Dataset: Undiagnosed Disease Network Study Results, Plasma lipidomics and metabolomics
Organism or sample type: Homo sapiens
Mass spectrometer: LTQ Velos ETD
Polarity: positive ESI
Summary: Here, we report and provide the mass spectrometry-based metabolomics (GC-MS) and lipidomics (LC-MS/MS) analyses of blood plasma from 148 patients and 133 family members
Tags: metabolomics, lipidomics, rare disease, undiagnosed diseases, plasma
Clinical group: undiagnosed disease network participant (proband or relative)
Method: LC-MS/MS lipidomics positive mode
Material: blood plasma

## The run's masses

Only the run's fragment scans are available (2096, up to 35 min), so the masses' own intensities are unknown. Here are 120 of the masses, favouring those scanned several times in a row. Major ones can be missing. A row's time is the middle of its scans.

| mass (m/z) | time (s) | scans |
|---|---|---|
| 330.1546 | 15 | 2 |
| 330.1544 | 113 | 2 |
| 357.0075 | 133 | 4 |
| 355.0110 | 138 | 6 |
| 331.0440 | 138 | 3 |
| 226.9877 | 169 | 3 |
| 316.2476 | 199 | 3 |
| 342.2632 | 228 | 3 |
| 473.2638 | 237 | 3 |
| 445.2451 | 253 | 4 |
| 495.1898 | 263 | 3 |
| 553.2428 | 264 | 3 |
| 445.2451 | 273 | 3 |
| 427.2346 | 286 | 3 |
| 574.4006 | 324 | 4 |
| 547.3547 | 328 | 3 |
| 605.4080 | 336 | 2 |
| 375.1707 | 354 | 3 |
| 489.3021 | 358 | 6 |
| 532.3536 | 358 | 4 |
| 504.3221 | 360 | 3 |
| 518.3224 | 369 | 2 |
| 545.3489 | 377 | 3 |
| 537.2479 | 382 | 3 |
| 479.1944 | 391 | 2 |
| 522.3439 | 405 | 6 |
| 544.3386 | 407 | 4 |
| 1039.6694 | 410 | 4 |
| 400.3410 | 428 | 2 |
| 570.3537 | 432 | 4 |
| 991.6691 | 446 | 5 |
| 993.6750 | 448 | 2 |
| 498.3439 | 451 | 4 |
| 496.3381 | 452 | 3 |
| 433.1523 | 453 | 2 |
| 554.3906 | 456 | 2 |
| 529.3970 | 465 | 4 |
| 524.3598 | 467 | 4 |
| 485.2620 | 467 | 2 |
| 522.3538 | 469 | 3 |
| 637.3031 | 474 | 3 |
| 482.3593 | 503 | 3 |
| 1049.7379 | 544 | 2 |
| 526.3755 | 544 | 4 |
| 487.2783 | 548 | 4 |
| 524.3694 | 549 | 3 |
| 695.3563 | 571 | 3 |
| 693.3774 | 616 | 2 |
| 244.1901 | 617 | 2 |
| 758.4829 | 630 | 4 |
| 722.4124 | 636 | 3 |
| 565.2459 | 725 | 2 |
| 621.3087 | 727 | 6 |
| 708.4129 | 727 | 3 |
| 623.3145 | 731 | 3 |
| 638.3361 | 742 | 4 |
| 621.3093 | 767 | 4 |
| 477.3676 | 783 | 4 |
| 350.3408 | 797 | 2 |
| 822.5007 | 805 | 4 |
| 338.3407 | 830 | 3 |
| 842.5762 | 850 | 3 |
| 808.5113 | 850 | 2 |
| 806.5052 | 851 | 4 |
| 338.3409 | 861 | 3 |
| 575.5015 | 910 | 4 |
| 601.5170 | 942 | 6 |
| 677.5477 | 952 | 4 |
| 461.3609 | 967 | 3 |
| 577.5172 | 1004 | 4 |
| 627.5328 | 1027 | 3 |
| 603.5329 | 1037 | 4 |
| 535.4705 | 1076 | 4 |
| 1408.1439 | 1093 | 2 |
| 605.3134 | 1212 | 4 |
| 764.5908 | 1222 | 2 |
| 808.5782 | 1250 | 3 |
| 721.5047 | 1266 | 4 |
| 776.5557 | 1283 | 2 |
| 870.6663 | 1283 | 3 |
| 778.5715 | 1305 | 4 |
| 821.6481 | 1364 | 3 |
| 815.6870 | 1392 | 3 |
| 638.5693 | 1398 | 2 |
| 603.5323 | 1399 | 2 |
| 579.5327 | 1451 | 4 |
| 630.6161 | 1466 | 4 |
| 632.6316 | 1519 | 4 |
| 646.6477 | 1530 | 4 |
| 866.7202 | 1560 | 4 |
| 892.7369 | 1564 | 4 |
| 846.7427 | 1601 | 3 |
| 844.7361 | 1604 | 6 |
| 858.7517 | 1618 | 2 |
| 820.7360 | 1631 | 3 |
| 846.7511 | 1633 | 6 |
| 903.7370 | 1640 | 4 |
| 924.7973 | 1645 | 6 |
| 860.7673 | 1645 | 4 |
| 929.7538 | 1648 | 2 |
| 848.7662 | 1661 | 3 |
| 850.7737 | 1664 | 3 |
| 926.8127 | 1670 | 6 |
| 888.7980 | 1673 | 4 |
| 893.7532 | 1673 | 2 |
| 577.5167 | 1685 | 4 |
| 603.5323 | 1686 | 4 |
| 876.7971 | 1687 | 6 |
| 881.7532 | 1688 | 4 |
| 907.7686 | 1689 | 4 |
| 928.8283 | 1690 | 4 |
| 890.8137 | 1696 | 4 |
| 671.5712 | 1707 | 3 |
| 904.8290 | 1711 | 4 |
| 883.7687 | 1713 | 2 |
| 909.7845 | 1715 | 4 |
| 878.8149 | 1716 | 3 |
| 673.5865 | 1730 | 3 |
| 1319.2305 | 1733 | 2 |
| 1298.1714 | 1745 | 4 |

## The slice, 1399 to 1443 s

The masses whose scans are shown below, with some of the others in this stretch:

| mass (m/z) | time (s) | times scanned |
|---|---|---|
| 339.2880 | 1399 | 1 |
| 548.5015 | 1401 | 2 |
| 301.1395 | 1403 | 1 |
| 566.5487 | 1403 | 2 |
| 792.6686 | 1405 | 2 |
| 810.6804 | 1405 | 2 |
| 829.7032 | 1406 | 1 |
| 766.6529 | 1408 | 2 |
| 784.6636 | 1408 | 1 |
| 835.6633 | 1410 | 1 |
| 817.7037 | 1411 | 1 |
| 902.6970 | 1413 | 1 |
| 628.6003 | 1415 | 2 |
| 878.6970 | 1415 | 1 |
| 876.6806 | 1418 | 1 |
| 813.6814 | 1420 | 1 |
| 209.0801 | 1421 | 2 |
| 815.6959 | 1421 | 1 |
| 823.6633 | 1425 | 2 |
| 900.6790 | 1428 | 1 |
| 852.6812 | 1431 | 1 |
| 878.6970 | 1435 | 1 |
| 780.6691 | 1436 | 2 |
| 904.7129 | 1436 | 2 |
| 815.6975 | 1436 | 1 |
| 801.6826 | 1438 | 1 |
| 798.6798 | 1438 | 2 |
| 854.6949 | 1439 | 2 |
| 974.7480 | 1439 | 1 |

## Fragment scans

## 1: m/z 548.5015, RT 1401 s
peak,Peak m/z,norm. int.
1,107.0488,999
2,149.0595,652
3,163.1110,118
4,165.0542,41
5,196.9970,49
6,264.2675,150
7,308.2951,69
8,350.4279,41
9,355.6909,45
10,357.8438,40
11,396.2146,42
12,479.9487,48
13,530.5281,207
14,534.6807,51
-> [M+NH4]+ of C35H62O3; probably Irganox 1076, CCCCCCCCCCCCCCCCCCOC(=O)CCc1cc(C(C)(C)C)c(O)c(C(C)(C)C)c1 or a near isomer. Class: Fatty Acyls.
Annotated peaks: m/z 107.0488 C7H7O+; m/z 149.0595 C9H9O2+; m/z 163.1110 C11H15O+; m/z 165.0542 C9H9O3+; m/z 264.2675 C18H34N+; m/z 308.2951 C20H38NO+
Possible structures for C35H62O3 [M+NH4]+ (probability): 39% Irganox 1076, CCCCCCCCCCCCCCCCCCOC(=O)CCc1cc(C(C)(C)C)c(O)c(C(C)(C)C)c1; 13% docosyl 3-(3-tert-butyl-4-hydroxyphenyl)propanoate, CCCCCCCCCCCCCCCCCCCCCCOC(=O)CCc1ccc(O)c(C(C)(C)C)c1; 7% hexacosyl 3-(4-hydroxyphenyl)propanoate, CCCCCCCCCCCCCCCCCCCCCCCCCCOC(=O)CCc1ccc(O)cc1; 4% CCCCCCCCCCCCCCC(CCC)OC(=O)CCc1cc(C(C)(C)C)c(O)c(C(C)(C)C)c1; 4% CCCCCCCCCCCC(CCCCCC)OC(=O)CCc1cc(C(C)(C)C)c(O)c(C(C)(C)C)c1; 33% other

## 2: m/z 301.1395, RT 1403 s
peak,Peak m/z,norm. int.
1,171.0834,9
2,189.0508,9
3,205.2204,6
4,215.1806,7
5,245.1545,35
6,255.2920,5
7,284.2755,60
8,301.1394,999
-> Composition C16H22NaO4+; not identified further. Another ion of the same compound would help confirm this.

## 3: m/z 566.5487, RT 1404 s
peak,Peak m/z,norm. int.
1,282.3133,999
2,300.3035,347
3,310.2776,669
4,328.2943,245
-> Best ion formula, uncertain: C36H72NO3+. A better scan would help confirm this.

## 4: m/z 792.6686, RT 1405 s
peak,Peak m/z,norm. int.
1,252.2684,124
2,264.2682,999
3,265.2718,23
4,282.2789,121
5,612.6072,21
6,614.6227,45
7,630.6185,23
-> Likely the lipid HexCer 42:2;O2 (C48H91NO8, [M+H-H2O]+).
Annotated peaks: m/z 252.2684 C17H34N+; m/z 264.2682 C18H34N+; m/z 282.2789 C18H36NO+; m/z 614.6227 C42H80NO+

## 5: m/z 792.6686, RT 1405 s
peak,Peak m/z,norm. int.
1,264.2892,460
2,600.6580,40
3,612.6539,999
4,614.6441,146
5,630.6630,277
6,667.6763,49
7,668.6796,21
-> Likely the lipid HexCer 42:2;O2 (C48H91NO8, [M+H-H2O]+). A better scan would help confirm this.
Annotated peaks: m/z 667.6763 C47H87O+

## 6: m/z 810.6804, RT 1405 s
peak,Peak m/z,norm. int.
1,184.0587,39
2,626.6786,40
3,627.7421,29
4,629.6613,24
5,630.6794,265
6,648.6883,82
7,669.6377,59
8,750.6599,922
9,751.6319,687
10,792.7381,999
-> Best ion formula, uncertain: C48H92NO8+. A better scan would help confirm this.
Annotated peaks: m/z 669.6377 C42H85O5+; m/z 750.6599 C46H88NO6+ (C2H4O2 lost); m/z 751.6319 C45H85NO7+•

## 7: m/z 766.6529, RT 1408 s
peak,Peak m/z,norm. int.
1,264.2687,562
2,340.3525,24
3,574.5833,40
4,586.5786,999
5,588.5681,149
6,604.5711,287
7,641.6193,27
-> Composition C46H88NO7+; not identified further. A better scan would help confirm this.

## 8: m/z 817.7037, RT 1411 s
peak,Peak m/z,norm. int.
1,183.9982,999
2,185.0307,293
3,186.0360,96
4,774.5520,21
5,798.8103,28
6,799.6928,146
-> Best ion formula, uncertain: C47H96N2O6P+. The selected precursor is its M+2 isotope peak.

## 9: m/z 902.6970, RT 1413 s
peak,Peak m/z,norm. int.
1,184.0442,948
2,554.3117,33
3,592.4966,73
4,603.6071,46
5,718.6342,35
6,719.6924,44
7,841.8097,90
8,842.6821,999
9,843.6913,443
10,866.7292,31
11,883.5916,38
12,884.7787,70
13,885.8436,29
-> Best ion formula, uncertain: C54H97NO7P+. A better scan would help confirm this.

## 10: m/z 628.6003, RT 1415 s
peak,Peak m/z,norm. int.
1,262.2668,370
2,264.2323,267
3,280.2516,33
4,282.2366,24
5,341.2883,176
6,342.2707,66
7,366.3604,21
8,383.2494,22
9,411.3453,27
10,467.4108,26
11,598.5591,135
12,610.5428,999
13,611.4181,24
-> Composition C42H78NO2+; not identified further. A better scan would help confirm this. Some main peaks are unassigned, so the spectrum may be mixed.

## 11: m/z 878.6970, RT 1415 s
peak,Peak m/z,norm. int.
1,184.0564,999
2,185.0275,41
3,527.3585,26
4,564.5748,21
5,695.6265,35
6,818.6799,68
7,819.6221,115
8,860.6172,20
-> Best ion formula, uncertain: C52H97NO7P+. A better scan would help confirm this.

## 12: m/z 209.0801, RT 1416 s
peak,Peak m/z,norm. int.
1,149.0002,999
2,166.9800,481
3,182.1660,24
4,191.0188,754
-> Best ion formula, uncertain: C11H13O4+. A better scan would help confirm this. Some main peaks are unassigned, so the spectrum may be mixed.

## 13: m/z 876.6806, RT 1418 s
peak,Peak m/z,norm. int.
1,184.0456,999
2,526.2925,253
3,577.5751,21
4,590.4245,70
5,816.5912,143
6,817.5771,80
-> Best ion formula, uncertain: C52H95NO7P+. A better scan would help confirm this.

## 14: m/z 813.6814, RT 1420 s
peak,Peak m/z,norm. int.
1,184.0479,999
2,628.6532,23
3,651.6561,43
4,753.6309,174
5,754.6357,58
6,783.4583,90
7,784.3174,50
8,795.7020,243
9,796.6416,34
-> Best ion formula, uncertain: C47H94N2O6P+.

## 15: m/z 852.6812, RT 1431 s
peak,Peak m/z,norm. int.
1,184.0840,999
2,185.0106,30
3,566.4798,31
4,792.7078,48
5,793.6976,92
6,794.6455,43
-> Best ion formula, uncertain: C50H95NO7P+. A better scan would help confirm this. Some main peaks are unassigned, so the spectrum may be mixed.

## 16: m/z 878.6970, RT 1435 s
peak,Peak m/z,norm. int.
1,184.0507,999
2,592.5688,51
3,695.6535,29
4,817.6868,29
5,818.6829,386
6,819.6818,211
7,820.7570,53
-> Likely the lipid PC O-44:5 (C52H96NO7P, [M+H]+). A better scan would help confirm this.
Annotated peaks: m/z 184.0507 C12H8O2+•; m/z 819.6818 C50H94NO5P+•

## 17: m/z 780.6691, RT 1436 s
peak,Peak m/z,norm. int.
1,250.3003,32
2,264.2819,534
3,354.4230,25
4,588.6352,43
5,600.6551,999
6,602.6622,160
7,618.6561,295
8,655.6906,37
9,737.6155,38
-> A weak lead: HexCer 41:1;O2, C47H91NO8, [M+H-H2O]+. A better scan would help confirm this.

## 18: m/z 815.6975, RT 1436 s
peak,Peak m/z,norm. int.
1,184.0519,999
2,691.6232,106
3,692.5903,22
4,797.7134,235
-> A weak lead: SM 42:1;O2, C47H95N2O6P, [M+H]+.

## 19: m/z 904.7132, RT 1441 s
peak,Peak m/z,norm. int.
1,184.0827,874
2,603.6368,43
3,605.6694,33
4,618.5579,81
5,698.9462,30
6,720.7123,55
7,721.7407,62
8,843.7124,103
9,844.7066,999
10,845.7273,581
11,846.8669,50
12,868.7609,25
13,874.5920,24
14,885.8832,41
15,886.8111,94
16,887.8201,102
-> Best ion formula, uncertain: C54H99NO7P+. A better scan would help confirm this.

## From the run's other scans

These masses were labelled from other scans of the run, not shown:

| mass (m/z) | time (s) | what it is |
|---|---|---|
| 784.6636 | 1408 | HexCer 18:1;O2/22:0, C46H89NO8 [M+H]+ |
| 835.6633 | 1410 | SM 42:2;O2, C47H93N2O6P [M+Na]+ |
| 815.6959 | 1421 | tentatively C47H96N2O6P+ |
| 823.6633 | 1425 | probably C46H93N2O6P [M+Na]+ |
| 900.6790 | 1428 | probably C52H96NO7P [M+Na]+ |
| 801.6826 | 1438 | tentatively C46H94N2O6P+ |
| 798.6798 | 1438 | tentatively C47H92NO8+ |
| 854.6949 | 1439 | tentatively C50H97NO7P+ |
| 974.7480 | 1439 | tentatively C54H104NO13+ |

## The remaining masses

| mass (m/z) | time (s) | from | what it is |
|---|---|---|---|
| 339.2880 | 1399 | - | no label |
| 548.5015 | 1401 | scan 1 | likely Irganox 1076 or an isomer, C35H62O3 [M+NH4]+, usually a lab contaminant |
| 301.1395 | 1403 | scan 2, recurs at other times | probably C16H22NaO4+ (perhaps background, or a peak's tail) |
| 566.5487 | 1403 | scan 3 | tentatively C36H72NO3+ |
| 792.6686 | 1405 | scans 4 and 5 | likely HexCer 42:2;O2, C48H91NO8 [M+H-H2O]+ |
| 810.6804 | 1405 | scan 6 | tentatively C48H92NO8+ |
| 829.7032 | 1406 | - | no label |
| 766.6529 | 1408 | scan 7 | probably C46H88NO7+ |
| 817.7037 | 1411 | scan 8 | perhaps an isotope peak of C47H96N2O6P+ |
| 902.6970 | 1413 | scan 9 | tentatively C54H97NO7P+ |
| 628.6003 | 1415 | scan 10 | probably C42H78NO2+ (the spectrum may be mixed) |
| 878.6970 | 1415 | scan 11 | tentatively C52H97NO7P+ |
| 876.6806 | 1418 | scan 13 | tentatively C52H95NO7P+ |
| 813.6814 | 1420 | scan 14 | tentatively C47H94N2O6P+ |
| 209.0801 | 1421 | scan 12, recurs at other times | tentatively C11H13O4+ (the spectrum may be mixed) (perhaps background, or a peak's tail) |
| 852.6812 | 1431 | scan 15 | tentatively C50H95NO7P+ (the spectrum may be mixed) |
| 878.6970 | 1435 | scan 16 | likely PC O-44:5, C52H96NO7P [M+H]+ |
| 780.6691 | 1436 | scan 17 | tentatively HexCer 41:1;O2, C47H91NO8 [M+H-H2O]+ |
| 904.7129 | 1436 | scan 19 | tentatively C54H99NO7P+ |
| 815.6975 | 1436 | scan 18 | tentatively SM 42:1;O2, C47H95N2O6P [M+H]+ |